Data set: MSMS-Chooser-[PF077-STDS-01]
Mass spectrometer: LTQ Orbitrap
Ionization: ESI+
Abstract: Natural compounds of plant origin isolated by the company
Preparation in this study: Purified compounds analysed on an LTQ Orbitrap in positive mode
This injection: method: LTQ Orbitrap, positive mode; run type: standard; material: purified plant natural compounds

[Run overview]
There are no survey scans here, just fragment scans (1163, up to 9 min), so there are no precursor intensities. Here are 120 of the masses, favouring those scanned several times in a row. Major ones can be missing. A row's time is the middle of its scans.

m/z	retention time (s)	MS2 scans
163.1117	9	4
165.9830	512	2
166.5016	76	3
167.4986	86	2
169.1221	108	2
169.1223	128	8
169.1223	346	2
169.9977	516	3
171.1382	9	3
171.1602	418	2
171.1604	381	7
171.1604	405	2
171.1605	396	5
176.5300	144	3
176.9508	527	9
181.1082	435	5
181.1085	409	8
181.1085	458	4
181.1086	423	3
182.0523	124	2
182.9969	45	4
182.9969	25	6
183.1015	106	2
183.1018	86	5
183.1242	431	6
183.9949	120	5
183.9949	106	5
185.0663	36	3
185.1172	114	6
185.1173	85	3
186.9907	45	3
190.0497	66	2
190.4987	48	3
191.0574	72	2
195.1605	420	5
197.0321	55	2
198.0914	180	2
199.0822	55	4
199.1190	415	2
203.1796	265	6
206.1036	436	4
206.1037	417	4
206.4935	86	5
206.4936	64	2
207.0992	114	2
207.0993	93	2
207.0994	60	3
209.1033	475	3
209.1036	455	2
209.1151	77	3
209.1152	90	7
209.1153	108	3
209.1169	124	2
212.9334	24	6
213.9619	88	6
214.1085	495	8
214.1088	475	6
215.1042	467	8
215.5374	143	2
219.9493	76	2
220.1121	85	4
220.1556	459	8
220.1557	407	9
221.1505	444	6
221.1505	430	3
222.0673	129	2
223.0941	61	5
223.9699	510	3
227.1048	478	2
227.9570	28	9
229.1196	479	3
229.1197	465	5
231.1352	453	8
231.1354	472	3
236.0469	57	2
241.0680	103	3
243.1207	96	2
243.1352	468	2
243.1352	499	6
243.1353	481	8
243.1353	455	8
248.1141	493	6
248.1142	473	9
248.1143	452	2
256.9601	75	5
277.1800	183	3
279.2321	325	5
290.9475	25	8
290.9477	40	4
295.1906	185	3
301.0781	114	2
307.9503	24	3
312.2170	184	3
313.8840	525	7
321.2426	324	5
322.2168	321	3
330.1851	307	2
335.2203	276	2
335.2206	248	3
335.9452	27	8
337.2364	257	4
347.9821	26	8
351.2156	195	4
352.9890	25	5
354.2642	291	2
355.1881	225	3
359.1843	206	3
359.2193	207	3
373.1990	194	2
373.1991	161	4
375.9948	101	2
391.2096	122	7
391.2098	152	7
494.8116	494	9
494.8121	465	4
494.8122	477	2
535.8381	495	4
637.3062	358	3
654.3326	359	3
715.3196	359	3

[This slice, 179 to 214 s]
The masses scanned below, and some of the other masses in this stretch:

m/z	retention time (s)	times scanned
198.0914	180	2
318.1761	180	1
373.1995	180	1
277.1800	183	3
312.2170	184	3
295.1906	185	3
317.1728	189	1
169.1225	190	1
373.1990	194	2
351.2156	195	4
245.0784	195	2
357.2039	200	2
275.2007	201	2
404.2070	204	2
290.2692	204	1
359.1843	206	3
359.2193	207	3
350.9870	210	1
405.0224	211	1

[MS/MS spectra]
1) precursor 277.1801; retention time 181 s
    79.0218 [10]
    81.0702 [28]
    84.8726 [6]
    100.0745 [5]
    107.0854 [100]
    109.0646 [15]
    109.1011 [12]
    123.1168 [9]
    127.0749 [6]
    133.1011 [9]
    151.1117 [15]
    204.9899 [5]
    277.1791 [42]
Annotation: Assigned ions: 107.0854 C8H11+, 81.0702 C6H9+. Tentative composition C17H25O3+. (p = 0.76)

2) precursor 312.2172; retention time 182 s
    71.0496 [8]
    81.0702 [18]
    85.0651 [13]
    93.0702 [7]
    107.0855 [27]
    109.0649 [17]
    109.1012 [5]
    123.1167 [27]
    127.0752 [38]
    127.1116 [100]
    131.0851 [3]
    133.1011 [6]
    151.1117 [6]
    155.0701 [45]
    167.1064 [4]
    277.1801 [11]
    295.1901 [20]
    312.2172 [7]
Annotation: Neutral losses: NH3 to 295.1901, H2O + NH3 to 277.1801. C17H30NO4+; most likely C17H26O4 as [M+NH4]+. No structure assigned. (p = 0.86)

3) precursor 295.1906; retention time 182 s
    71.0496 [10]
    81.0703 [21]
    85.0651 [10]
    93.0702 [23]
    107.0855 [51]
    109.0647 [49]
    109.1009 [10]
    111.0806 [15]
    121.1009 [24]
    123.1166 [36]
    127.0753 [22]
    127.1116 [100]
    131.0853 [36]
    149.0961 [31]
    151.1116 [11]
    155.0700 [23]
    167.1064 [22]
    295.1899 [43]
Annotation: Elutes with scan 2, and together they fit one molecule, C17H26O4, as [M+NH4]+ there and [M+H]+ here. That would make the ion C17H27O4+.

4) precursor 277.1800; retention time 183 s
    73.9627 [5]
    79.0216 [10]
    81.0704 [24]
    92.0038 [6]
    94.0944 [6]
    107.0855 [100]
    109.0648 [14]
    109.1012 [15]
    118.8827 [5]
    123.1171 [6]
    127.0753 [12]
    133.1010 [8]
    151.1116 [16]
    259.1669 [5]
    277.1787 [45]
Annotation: Elutes with scan 2, and the two masses fit one molecule, C17H26O4, as [M+NH4]+ there and [M+H-H2O]+ here. That would make the ion C17H25O3+.

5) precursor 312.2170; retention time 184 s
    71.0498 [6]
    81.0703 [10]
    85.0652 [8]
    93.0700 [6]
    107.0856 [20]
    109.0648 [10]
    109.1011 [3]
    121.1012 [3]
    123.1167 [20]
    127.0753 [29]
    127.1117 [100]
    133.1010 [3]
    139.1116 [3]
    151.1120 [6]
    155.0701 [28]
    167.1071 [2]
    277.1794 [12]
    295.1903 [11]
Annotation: Neutral losses: NH3 to 295.1903, H2O + NH3 to 277.1794. Assigned product ions: 277.1794 C17H25O3+, 155.0701 C8H11O3+, 127.1117 C8H15O+, 127.0753 C7H11O2+, 123.1167 C9H15+, 107.0856 C8H11+. C17H30NO4+; most likely C17H26O4 as [M+NH4]+. No structure assigned. (p = 0.86)

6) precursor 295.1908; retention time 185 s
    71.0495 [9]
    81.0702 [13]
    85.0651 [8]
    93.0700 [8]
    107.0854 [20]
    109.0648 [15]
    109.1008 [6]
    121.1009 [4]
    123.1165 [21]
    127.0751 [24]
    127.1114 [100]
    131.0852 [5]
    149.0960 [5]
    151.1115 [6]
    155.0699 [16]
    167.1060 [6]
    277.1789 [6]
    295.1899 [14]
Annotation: Appears at about the same time as scan 2, and the two masses fit one molecule, C17H26O4, as [M+NH4]+ there and [M+H]+ here. The ion is then C17H27O4+.

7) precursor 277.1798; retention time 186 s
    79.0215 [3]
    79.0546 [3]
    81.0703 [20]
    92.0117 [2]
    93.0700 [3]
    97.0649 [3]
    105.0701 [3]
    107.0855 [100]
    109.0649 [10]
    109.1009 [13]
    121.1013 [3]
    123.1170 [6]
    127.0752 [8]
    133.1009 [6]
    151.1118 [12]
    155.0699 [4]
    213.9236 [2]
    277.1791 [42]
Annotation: Elutes with scan 2, and the two masses fit one molecule, C17H26O4, as [M+NH4]+ there and [M+H-H2O]+ here. The ion is then C17H25O3+.

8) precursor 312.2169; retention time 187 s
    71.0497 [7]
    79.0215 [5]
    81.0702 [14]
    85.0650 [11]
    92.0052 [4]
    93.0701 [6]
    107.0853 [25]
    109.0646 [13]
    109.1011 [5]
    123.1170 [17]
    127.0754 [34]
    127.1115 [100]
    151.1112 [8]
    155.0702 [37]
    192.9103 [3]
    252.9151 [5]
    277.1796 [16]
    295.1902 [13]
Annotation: Neutral losses: NH3 to 295.1902, H2O + NH3 to 277.1796. Fragments: 155.0702 C8H11O3+, 127.1115 C8H15O+. C17H30NO4+; most likely C17H26O4 as [M+NH4]+. No structure assigned. (p = 0.86)

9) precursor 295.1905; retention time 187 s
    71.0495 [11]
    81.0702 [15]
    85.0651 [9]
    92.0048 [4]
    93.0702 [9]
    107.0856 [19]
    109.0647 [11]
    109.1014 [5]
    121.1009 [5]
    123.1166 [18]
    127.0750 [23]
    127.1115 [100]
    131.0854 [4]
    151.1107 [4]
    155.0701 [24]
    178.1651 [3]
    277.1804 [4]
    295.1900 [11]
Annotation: Appears at about the same time as scan 2, and the two masses fit one molecule, C17H26O4, as [M+NH4]+ there and [M+H]+ here. The ion is then C17H27O4+.
Chance of each structure for C17H26O4 [M+H]+: CC1C2CC(C(=O)OCC3OC(=O)CC3(C)C)C(C2)C1C: 0.07; CC1C2CC(C(=O)OC(C)(C)C3CCOC3=O)C(C2)C1C: 0.05; CC1C2CC(C(=O)OC(C)(C)C3COC(=O)C3)C(C2)C1C: 0.04; something else: 0.84

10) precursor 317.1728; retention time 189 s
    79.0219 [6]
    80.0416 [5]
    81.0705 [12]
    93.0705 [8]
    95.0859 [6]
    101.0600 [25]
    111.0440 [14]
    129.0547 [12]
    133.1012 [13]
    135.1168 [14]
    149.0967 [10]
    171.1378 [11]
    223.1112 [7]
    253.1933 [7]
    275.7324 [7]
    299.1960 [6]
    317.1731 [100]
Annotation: Comes out with scan 2, and together they fit one molecule, C17H26O4, as [M+NH4]+ there and [M+Na]+ here. So this ion is probably C17H26NaO4+.

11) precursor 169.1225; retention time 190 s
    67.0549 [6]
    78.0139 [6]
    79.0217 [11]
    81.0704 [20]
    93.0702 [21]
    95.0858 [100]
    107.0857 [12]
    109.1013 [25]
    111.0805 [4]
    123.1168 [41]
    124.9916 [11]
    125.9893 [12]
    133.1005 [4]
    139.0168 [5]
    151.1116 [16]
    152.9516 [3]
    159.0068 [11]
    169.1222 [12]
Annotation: Assigned product ions: 123.1168 C9H15+, 95.0858 C7H11+. C10H17O2+; most likely C10H16O2 as [M+H]+. No structure assigned. (p = 0.95).
Chance of each structure for C10H16O2 [M+H]+: 3,6-dimethyl-octahydro-1-benzofuran-2-one, CC1CCC2C(C1)OC(=O)C2C: 0.24; Iridomyrmecin, CC1CCC2C(C)C(=O)OCC12: 0.13; 2-[(1R)-4-methylcyclohex-3-en-1-yl]propanoic acid, CC1=CCC(C(C)C(=O)O)CC1: 0.03; CC(C)=CCC1CC(C)C(=O)O1 (in silico): 0.03; something else: 0.57

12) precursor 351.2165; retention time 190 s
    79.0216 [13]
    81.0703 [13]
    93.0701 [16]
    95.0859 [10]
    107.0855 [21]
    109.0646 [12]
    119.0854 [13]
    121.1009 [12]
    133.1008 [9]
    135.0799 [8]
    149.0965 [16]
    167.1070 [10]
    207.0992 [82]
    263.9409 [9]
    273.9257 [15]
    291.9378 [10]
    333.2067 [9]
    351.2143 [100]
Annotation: Neutral losses: H2O to 333.2067. Tentative composition C20H31O5+. This scan alone may not settle the call. (p = 0.75)

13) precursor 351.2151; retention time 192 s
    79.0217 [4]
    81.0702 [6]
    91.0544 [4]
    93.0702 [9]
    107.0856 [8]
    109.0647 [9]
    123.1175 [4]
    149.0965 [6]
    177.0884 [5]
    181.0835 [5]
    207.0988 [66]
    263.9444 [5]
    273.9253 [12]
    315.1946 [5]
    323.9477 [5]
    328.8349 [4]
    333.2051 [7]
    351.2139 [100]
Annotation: Neutral losses: H2O to 333.2051. Tentative composition C20H31O5+. This scan alone may not settle the call.

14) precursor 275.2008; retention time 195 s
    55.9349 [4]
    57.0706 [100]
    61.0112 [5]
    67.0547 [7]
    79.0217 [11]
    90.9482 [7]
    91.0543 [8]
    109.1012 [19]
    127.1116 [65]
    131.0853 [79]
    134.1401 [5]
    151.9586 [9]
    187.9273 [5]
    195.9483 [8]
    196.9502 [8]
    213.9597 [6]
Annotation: Assigned ions: 131.0853 C10H11+, 127.1116 C8H15O+, 57.0706 C4H9+. The ion is C18H27O2+. (p = 0.97)

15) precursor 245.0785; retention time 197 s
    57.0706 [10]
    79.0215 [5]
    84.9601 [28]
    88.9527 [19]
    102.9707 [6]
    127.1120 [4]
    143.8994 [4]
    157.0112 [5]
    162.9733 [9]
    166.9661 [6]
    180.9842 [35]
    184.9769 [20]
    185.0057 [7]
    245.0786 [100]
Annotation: The ion is C12H14NaO4+. Another ion of the same compound would help confirm this.

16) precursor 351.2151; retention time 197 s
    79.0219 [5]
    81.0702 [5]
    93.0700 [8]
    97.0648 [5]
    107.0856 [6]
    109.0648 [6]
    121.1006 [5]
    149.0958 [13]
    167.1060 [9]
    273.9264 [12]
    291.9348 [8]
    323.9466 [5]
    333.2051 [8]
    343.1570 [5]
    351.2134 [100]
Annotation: Neutral losses: H2O to 333.2051. Assigned ions: 167.1060 C10H15O2+, 149.0958 C10H13O+. Tentative composition C20H31O5+. (p = 0.53)

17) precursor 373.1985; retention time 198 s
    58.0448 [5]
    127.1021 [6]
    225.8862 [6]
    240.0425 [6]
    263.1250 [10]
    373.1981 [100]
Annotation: Tentative composition C20H30NaO5+.

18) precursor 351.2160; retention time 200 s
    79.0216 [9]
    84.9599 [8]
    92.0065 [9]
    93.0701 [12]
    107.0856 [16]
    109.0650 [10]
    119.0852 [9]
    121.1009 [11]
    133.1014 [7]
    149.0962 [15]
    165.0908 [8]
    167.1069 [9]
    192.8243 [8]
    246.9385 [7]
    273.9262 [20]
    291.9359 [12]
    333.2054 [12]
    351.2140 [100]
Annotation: Neutral losses: H2O to 333.2054. Peaks explained: 333.2054 C20H29O4+, 149.0962 C10H13O+, 121.1009 C9H13+, 109.0650 C7H9O+, 107.0856 C8H11+, 93.0701 C7H9+. Tentative composition C20H31O5+. (p = 0.78)

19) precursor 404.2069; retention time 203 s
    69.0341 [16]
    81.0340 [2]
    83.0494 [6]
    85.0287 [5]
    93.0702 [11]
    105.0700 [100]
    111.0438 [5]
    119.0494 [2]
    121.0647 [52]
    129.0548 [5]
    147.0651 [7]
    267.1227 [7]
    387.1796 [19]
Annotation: Fragments: 121.0647 C8H9O+, 105.0700 C8H9+. C22H30NO6+; most likely C22H26O6 as [M+NH4]+. No structure assigned. (p = 0.97).
Chance of each structure for C22H26O6 [M+NH4]+: Cc1ccc(C2OC3COC(c4ccc(C)cc4)OC3C(C(O)CO)O2)cc1: 0.47; Cc1ccc(C2OCC(C(O)C(O)C3COC(c4ccc(C)cc4)O3)O2)cc1: 0.09; Cc1ccccc1C1OC2COC(c3ccccc3C)OC2C(C(O)CO)O1: 0.04; Cc1ccc(C2OCC(C3OC(c4ccc(C)cc4)OC3C(O)CO)O2)cc1: 0.03; something else: 0.37

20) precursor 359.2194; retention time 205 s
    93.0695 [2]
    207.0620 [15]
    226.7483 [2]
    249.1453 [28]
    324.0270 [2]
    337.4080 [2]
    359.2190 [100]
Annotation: Peaks explained: 249.1453 C13H22NaO3+, 207.0620 C9H12NaO4+, 93.0695 C7H9+. Tentative composition C20H32NaO4+. (p = 0.75)

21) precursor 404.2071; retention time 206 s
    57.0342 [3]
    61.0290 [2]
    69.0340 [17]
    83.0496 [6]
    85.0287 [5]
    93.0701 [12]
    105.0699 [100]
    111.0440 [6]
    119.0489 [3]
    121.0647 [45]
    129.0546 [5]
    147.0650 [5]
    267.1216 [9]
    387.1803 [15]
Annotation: Assigned ions: 121.0647 C8H9O+, 105.0699 C8H9+. C22H30NO6+; most likely C22H26O6 as [M+NH4]+. No structure assigned. (p = 0.97).
Chance of each structure for C22H26O6 [M+NH4]+: Cc1ccc(C2OC3COC(c4ccc(C)cc4)OC3C(C(O)CO)O2)cc1: 0.47; Cc1ccc(C2OCC(C(O)C(O)C3COC(c4ccc(C)cc4)O3)O2)cc1: 0.09; Cc1ccccc1C1OC2COC(c3ccccc3C)OC2C(C(O)CO)O1: 0.04; Cc1ccc(C2OCC(C3OC(c4ccc(C)cc4)OC3C(O)CO)O2)cc1: 0.03; something else: 0.37

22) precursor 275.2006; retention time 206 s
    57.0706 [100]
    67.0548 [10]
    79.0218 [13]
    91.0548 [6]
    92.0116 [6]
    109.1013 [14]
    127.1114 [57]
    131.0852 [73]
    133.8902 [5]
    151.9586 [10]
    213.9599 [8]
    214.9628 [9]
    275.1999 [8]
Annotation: Fragment formulas: 131.0852 C10H11+, 57.0706 C4H9+. The ion is C18H27O2+. (p = 0.97)

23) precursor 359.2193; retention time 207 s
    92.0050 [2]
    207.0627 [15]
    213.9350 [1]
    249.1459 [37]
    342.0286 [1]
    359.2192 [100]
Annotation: Fragments: 249.1459 C13H22NaO3+, 207.0627 C9H12NaO4+. The ion is C20H32NaO4+. (p = 0.90)

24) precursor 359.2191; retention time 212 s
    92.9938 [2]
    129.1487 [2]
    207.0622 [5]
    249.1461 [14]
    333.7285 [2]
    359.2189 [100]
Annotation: Assigned ions: 249.1461 C13H22NaO3+, 207.0622 C9H12NaO4+, 92.9938 C3H2NaO2+. The ion is C20H32NaO4+. (p = 0.92)

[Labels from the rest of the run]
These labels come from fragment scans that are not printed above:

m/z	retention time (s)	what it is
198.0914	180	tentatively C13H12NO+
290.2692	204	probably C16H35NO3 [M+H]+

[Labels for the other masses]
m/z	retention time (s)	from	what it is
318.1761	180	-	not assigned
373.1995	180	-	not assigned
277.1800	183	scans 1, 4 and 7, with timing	probably [M+H-H2O]+ of the molecule that gives 295.1906 (C17H26O4)
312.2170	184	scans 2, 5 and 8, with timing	probably [M+NH4]+ of the molecule that gives 295.1906 (C17H26O4)
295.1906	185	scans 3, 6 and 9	probably C17H26O4 [M+H]+
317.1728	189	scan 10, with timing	probably [M+Na]+ of the molecule that gives 295.1906 (C17H26O4)
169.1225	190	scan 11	probably C10H16O2 [M+H]+
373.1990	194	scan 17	tentatively C20H30NaO5+
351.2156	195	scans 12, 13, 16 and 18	tentatively C20H31O5+
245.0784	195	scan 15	probably C12H14NaO4+
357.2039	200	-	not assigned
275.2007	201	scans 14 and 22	C18H27O2+
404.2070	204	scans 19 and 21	probably C22H26O6 [M+NH4]+
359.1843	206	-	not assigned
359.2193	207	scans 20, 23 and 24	tentatively C20H32NaO4+
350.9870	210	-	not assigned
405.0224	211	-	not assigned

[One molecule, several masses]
- At 185 s, 4 masses probably come from one molecule, C17H26O4: 295.1906 [M+H]+, 317.1728 [M+Na]+, 312.2170 [M+NH4]+ and 277.1800 [M+H-H2O]+.